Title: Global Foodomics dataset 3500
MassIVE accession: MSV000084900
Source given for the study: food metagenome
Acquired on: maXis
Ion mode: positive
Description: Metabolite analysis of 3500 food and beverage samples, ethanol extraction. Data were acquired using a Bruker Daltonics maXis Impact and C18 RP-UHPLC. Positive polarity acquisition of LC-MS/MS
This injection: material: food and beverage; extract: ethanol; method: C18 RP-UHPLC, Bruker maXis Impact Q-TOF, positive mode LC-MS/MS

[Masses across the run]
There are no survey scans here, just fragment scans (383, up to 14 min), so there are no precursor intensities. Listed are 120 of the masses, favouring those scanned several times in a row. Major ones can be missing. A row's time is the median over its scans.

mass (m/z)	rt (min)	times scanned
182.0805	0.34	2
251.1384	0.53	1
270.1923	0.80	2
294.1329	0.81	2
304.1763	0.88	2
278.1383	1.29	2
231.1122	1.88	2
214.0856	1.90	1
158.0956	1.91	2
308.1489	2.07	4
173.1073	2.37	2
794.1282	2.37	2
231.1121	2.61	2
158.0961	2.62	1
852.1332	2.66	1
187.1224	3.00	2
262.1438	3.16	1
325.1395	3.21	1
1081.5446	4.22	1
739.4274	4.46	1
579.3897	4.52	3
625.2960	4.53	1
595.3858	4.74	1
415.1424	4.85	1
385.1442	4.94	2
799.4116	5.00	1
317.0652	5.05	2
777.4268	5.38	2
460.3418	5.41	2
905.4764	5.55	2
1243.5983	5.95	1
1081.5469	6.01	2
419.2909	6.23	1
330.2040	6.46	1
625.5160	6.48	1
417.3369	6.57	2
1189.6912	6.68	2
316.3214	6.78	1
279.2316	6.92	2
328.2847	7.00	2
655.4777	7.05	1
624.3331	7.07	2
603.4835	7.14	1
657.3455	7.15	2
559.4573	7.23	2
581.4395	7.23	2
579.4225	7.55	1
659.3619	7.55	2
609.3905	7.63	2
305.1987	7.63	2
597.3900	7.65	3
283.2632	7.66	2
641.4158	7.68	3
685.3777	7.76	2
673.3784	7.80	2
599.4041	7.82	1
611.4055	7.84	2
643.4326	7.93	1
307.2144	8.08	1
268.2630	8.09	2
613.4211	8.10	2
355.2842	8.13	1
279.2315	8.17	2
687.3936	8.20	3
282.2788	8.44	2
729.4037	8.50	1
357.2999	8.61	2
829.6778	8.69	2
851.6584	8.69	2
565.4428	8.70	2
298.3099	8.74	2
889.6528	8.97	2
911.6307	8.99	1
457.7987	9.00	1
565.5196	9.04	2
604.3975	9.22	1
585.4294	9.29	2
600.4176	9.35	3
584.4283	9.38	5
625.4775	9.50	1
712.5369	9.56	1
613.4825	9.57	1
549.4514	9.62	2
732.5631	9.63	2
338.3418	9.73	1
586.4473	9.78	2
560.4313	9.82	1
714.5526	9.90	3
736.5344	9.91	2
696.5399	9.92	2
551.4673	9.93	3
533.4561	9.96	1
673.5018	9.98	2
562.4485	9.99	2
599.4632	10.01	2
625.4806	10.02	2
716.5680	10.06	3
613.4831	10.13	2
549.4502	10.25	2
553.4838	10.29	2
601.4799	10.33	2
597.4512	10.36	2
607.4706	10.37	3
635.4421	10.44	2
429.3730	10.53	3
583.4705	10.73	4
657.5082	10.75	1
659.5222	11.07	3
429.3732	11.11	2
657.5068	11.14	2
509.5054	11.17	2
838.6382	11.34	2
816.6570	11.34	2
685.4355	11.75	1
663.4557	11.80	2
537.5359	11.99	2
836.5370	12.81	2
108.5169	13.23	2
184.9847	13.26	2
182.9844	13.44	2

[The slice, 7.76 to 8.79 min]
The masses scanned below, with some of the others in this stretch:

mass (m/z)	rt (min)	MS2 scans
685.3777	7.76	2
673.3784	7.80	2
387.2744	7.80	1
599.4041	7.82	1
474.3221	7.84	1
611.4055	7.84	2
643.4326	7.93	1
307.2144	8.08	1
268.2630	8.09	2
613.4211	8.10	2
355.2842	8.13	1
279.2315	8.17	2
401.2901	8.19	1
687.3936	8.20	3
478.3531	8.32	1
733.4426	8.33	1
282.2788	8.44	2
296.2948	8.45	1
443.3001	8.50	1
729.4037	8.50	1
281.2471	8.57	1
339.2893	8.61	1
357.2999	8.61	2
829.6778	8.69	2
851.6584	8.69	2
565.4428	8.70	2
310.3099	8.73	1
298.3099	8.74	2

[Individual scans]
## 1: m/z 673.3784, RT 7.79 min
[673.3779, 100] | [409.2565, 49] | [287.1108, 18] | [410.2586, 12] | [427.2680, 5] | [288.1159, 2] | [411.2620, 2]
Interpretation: C32H58NaO13+; most likely C32H58O13 as [M+Na]+. No structure assigned. (p = 0.76).
Peak formulas, by exact mass: 673.3779: C32H58NaO13+ precursor; 427.2680: C23H39O7+; 409.2565: C23H37O6+; 287.1108: C13H19O7+

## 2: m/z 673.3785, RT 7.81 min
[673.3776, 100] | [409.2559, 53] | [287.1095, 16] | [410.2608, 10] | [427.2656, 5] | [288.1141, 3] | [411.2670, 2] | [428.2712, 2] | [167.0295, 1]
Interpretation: C32H58NaO13+; most likely C32H58O13 as [M+Na]+. No structure assigned. (p = 0.76).
Peak formulas, by exact mass: 673.3776: C32H58NaO13+ precursor; 287.1095: C11H20NaO7+

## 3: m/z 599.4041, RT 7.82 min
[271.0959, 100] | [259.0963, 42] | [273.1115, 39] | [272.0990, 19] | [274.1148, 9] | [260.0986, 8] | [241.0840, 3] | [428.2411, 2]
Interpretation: Tentative formulas, best first: C35H55N2O6+ 0.30.

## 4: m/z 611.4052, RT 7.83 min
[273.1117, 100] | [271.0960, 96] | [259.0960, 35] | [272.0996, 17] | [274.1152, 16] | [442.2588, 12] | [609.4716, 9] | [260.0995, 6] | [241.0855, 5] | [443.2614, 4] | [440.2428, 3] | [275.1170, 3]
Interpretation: Likely 6'',7''-dihydro-5',5'''-dicapsaicin, COc1cc(CNC(=O)CCCCC=CC(C)C)cc(-c2cc(CNC(=O)CCCCCCC(C)C)cc(OC)c2O)c1O (C36H54N2O6, [M+H]+). (p = 0.72). Class: Benzene and substituted derivatives.
Peak formulas, by exact mass: 442.2588: C26H36NO5+; 273.1117: C16H17O4+; 271.0960: C16H15O4+; 259.0960: C15H15O4+; 241.0855: C15H13O3+
Candidates for C36H54N2O6 [M+H]+, with the chance of each: 72% 6'',7''-dihydro-5',5'''-dicapsaicin, COc1cc(CNC(=O)CCCCC=CC(C)C)cc(-c2cc(CNC(=O)CCCCCCC(C)C)cc(OC)c2O)c1O; 28% other

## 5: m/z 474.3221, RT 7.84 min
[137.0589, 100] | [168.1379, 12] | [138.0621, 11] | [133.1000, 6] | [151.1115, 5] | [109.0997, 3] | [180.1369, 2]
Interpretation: Low-mass fragments fit 168.1379 C10H18NO+, 133.1000 C10H13+.

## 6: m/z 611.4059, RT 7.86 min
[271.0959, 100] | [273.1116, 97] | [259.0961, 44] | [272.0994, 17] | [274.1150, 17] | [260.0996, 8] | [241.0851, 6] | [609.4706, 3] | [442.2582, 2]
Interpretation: Likely 6'',7''-dihydro-5',5'''-dicapsaicin, COc1cc(CNC(=O)CCCCC=CC(C)C)cc(-c2cc(CNC(=O)CCCCCCC(C)C)cc(OC)c2O)c1O (C36H54N2O6, [M+H]+). (p = 0.72). Class: Benzene and substituted derivatives.
Peak formulas, by exact mass: 273.1116: C16H17O4+; 271.0959: C16H15O4+; 259.0961: C15H15O4+; 241.0851: C15H13O3+
Candidates for C36H54N2O6 [M+H]+, with the chance of each: 72% 6'',7''-dihydro-5',5'''-dicapsaicin, COc1cc(CNC(=O)CCCCC=CC(C)C)cc(-c2cc(CNC(=O)CCCCCCC(C)C)cc(OC)c2O)c1O; 28% other

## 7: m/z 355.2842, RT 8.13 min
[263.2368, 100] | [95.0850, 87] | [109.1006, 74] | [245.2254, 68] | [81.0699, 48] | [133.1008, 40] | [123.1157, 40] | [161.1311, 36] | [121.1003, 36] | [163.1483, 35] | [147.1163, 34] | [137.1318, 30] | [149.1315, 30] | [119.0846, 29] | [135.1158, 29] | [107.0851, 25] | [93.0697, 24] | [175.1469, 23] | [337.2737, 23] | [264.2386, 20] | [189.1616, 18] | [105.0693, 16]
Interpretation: C21H39O4+; most likely C21H38O4 as [M+H]+. No structure assigned. (p = 0.95).
Peak formulas, by exact mass: 337.2737: C21H37O3+; 263.2368: C18H31O+; 245.2254: C18H29+; 175.1469: C13H19+; 163.1483: C12H19+; 161.1311: C12H17+; 149.1315: C11H17+; 147.1163: C11H15+; 137.1318: C10H17+; 135.1158: C10H15+; 133.1008: C10H13+; 123.1157: C9H15+; 121.1003: C9H13+; 119.0846: C9H11+; 109.1006: C8H13+; 107.0851: C8H11+; 105.0693: C8H9+; 95.0850: C7H11+; 93.0697: C7H9+; 81.0699: C6H9+

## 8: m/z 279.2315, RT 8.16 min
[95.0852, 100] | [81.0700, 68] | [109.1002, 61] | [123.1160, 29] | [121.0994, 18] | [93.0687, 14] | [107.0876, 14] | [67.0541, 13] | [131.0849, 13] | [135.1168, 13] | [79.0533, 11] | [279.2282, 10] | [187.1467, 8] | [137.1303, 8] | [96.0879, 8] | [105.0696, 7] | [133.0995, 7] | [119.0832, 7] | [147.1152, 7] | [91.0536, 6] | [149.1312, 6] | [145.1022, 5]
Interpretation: Likely the lipid FA 18:3 (C18H30O2, [M+H]+). (p = 0.82).
Peak formulas, by exact mass: 279.2282: C18H31O2+ precursor; 149.1312: C11H17+; 147.1152: C11H15+; 135.1168: C10H15+; 131.0849: C10H11+; 123.1160: C9H15+; 109.1002: C8H13+; 105.0696: C8H9+; 95.0852: C7H11+; 93.0687: C7H9+; 91.0536: C7H7+; 81.0700: C6H9+; 79.0533: C6H7+; 67.0541: C5H7+

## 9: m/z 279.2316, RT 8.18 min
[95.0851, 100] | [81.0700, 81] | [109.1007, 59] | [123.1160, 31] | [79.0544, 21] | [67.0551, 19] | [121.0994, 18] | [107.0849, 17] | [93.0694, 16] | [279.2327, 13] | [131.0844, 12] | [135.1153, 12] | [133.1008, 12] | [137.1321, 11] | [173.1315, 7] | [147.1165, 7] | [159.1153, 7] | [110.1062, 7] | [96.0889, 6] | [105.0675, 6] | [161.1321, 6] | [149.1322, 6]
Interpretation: Likely the lipid FA 18:3 (C18H30O2, [M+H]+). (p = 0.83).
Peak formulas, by exact mass: 279.2327: C18H31O2+ precursor; 161.1321: C12H17+; 149.1322: C11H17+; 147.1165: C11H15+; 137.1321: C10H17+; 135.1153: C10H15+; 133.1008: C10H13+; 131.0844: C10H11+; 123.1160: C9H15+; 109.1007: C8H13+; 107.0849: C8H11+; 95.0851: C7H11+; 93.0694: C7H9+; 81.0700: C6H9+; 79.0544: C6H7+

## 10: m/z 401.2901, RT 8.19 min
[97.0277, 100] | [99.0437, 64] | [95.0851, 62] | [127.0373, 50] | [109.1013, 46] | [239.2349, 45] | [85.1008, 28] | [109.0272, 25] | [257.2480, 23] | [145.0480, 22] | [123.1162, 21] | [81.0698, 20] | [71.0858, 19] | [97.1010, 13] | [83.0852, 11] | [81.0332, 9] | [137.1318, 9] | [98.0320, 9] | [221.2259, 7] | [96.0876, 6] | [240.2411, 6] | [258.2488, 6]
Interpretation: Composition C22H41O6+; not identified further. (p = 1.00).
Peak formulas, by exact mass: 239.2349: C16H31O+; 221.2259: C16H29+; 145.0480: C6H9O4+; 137.1318: C10H17+; 123.1162: C9H15+; 109.1013: C8H13+; 109.0272: C6H5O2+; 99.0437: C5H7O2+; 97.1010: C7H13+; 97.0277: C5H5O2+; 95.0851: C7H11+; 85.1008: C6H13+; 83.0852: C6H11+; 81.0698: C6H9+; 81.0332: C5H5O+; 71.0858: C5H11+

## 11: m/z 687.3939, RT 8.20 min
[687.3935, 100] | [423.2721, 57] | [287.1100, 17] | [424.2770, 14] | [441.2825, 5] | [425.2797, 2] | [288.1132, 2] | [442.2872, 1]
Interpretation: C33H60NaO13+; most likely C33H60O13 as [M+Na]+. No structure assigned. (p = 0.95). Class: Saccharolipids.
Peak formulas, by exact mass: 687.3935: C33H60NaO13+ precursor; 423.2721: C24H39O6+

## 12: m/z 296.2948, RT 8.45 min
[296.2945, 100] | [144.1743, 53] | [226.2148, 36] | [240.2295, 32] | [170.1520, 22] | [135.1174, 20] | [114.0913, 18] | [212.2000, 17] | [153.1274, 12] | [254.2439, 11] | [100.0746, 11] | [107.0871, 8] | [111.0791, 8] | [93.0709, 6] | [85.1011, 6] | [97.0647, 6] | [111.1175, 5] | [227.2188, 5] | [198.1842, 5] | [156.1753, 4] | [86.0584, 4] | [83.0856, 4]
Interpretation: Composition C19H38NO+; not identified further. (p = 0.95).
Peak formulas, by exact mass: 296.2945: C19H38NO+ precursor; 226.2148: C14H28NO+; 212.2000: C13H26NO+; 198.1842: C12H24NO+; 153.1274: C10H17O+; 144.1743: C9H22N+; 114.0913: C6H12NO+; 111.0791: C7H11O+; 100.0746: C5H10NO+; 97.0647: C6H9O+; 85.1011: C6H13+; 83.0856: C6H11+

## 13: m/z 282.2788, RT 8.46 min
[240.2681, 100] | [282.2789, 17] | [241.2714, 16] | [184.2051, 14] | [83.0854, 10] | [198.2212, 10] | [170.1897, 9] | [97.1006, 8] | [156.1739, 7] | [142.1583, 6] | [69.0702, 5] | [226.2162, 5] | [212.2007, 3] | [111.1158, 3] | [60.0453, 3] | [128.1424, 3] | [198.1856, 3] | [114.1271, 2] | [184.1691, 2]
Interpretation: Composition C18H36NO+; not identified further. (p = 1.00).
Peak formulas, by exact mass: 282.2789: C18H36NO+ precursor; 240.2681: C16H34N+; 226.2162: C14H28NO+; 198.2212: C13H28N+; 184.2051: C12H26N+; 170.1897: C11H24N+; 156.1739: C10H22N+; 142.1583: C9H20N+; 97.1006: C7H13+; 83.0854: C6H11+; 69.0702: C5H9+
Candidates for C18H35NO [M+H]+, with the chance of each: 16% CCCCCCC=CCCCCCCCCNC(C)=O (in silico); 84% other

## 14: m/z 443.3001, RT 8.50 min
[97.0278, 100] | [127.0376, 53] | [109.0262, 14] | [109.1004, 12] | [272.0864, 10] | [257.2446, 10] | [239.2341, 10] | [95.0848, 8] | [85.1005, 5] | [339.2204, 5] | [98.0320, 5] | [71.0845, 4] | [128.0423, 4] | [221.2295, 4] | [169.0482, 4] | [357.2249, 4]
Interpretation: Low-mass fragments fit 109.1004 C8H13+, 95.0848 C7H11+, 85.1005 C6H13+.

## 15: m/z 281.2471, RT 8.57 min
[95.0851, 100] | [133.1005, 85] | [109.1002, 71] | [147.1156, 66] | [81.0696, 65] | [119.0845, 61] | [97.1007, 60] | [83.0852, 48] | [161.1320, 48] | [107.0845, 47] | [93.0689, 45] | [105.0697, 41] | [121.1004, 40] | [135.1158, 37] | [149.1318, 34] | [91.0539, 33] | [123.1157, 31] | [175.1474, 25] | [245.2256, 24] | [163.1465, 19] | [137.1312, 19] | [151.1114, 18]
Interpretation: Composition C18H33O2+; not identified further. (p = 1.00). Class: Fatty Acyls.
Peak formulas, by exact mass: 245.2256: C18H29+; 163.1465: C12H19+; 151.1114: C10H15O+; 149.1318: C11H17+; 147.1156: C11H15+; 137.1312: C10H17+; 135.1158: C10H15+; 133.1005: C10H13+; 123.1157: C9H15+; 121.1004: C9H13+; 119.0845: C9H11+; 109.1002: C8H13+; 107.0845: C8H11+; 105.0697: C8H9+; 97.1007: C7H13+; 95.0851: C7H11+; 93.0689: C7H9+; 91.0539: C7H7+; 83.0852: C6H11+; 81.0696: C6H9+

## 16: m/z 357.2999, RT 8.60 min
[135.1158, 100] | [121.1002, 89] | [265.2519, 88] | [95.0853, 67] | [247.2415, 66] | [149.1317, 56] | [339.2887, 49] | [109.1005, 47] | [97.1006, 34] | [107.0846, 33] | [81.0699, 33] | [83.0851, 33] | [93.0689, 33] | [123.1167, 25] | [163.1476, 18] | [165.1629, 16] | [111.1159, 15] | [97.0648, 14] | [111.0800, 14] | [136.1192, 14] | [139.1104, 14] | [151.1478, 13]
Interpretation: [M+H]+ of MG 18:1, C21H40O4; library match, given at the level the spectrum supports. Class: monoacylglycerol.
Peak formulas, by exact mass: 339.2887: C21H39O3+; 265.2519: C18H33O+; 247.2415: C18H31+; 165.1629: C12H21+; 163.1476: C12H19+; 151.1478: C11H19+; 149.1317: C11H17+; 139.1104: C9H15O+; 135.1158: C10H15+; 123.1167: C9H15+; 121.1002: C9H13+; 111.1159: C8H15+; 111.0800: C7H11O+; 109.1005: C8H13+; 107.0846: C8H11+; 97.1006: C7H13+; 97.0648: C6H9O+; 95.0853: C7H11+; 93.0689: C7H9+; 83.0851: C6H11+; 81.0699: C6H9+

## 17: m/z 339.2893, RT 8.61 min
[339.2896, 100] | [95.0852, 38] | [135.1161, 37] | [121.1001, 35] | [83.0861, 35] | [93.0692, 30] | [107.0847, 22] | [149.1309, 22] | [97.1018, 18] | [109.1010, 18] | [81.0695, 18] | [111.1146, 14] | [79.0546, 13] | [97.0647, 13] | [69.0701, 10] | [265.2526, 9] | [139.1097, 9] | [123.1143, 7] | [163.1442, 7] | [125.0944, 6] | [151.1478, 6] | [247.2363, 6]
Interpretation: Appears at about the same time as scan 16, and the two masses fit one molecule, C21H40O4, as [M+H]+ there and [M+H-H2O]+ here. The ion is then C21H39O3+.
Peak formulas, by exact mass: 339.2896: C21H39O3+ precursor; 265.2526: C18H33O+; 151.1478: C11H19+; 149.1309: C11H17+; 135.1161: C10H15+; 121.1001: C9H13+; 109.1010: C8H13+; 107.0847: C8H11+; 97.0647: C6H9O+; 95.0852: C7H11+; 93.0692: C7H9+; 83.0861: C6H11+; 81.0695: C6H9+; 79.0546: C6H7+; 69.0701: C5H9+

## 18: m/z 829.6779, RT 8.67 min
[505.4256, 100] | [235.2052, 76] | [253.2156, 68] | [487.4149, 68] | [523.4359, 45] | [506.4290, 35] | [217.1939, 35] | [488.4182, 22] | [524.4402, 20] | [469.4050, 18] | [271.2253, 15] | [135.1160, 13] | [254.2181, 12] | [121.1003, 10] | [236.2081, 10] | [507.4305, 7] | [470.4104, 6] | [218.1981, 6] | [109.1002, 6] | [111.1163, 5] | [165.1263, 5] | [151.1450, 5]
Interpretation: Low-mass fragments fit 135.1160 C10H15+, 121.1003 C9H13+, 111.1163 C8H15+, 109.1002 C8H13+.

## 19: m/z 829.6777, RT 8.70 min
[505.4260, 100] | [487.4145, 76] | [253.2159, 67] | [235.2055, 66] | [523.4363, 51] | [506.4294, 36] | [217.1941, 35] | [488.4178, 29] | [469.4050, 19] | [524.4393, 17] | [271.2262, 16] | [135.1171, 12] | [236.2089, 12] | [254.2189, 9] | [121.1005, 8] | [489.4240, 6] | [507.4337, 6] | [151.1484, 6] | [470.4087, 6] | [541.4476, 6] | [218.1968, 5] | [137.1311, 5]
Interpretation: Low-mass fragments fit 137.1311 C10H17+, 135.1171 C10H15+, 121.1005 C9H13+.

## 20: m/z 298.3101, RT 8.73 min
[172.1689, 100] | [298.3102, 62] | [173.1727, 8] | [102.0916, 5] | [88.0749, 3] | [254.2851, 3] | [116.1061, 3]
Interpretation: C19H40NO+; most likely C19H39NO as [M+H]+. No structure assigned. (p = 0.86).
Peak formulas, by exact mass: 298.3102: C19H40NO+ precursor; 172.1689: C10H22NO+; 102.0916: C5H12NO+
Candidates for C19H39NO [M+H]+, with the chance of each: 12% N-nonyldecanamide, CCCCCCCCCNC(=O)CCCCCCCCC; 9% N-(7-methyloctyl)decanamide, CCCCCCCCCC(=O)NCCCCCCC(C)C; 79% other

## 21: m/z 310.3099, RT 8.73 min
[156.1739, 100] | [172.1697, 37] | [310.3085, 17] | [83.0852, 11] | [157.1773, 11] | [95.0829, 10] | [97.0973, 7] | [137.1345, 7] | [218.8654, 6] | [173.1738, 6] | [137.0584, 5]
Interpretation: Ion formula probably C20H40NO+. (p = 0.77).
Peak formulas, by exact mass: 310.3085: C20H40NO+ precursor; 172.1697: C10H22NO+; 156.1739: C10H22N+; 83.0852: C6H11+

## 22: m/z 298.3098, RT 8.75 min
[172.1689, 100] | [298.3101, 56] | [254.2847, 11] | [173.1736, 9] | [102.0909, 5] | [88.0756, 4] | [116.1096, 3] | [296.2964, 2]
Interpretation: C19H40NO+; most likely C19H39NO as [M+H]+. No structure assigned. (p = 0.86).
Peak formulas, by exact mass: 298.3101: C19H40NO+ precursor; 172.1689: C10H22NO+; 102.0909: C5H12NO+
Candidates for C19H39NO [M+H]+, with the chance of each: 12% N-nonyldecanamide, CCCCCCCCCNC(=O)CCCCCCCCC; 9% N-(7-methyloctyl)decanamide, CCCCCCCCCC(=O)NCCCCCCC(C)C; 79% other

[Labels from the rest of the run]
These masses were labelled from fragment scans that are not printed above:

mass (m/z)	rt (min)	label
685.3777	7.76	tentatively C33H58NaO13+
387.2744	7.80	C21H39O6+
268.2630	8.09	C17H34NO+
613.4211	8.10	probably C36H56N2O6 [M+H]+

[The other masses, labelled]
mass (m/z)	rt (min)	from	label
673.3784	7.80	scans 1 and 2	probably C32H58O13 [M+Na]+
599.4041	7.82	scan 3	not assigned
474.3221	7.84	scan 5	not assigned
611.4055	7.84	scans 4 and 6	likely 6'',7''-dihydro-5',5'''-dicapsaicin, C36H54N2O6 [M+H]+
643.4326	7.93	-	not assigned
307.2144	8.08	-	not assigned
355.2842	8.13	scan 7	probably C21H38O4 [M+H]+
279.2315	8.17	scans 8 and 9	likely FA 18:3, C18H30O2 [M+H]+
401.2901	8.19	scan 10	C22H41O6+
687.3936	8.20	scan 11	probably C33H60O13 [M+Na]+
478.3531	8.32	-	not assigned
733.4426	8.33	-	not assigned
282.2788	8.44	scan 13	C18H36NO+
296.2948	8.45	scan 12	C19H38NO+
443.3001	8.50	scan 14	not assigned
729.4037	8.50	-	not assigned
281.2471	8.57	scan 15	C18H33O2+
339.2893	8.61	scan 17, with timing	probably [M+H-H2O]+ of the molecule that gives 357.2999 (putatively MG 18:1)
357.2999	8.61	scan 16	putatively MG 18:1, C21H40O4 [M+H]+
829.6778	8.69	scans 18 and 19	not assigned
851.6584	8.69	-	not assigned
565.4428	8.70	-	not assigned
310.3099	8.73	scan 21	tentatively C20H40NO+
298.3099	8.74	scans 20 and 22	probably C19H39NO [M+H]+

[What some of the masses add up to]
- At 8.61 min, 2 masses probably come from one molecule, putatively MG 18:1 (C21H40O4): 357.2999 [M+H]+ and 339.2893 [M+H-H2O]+.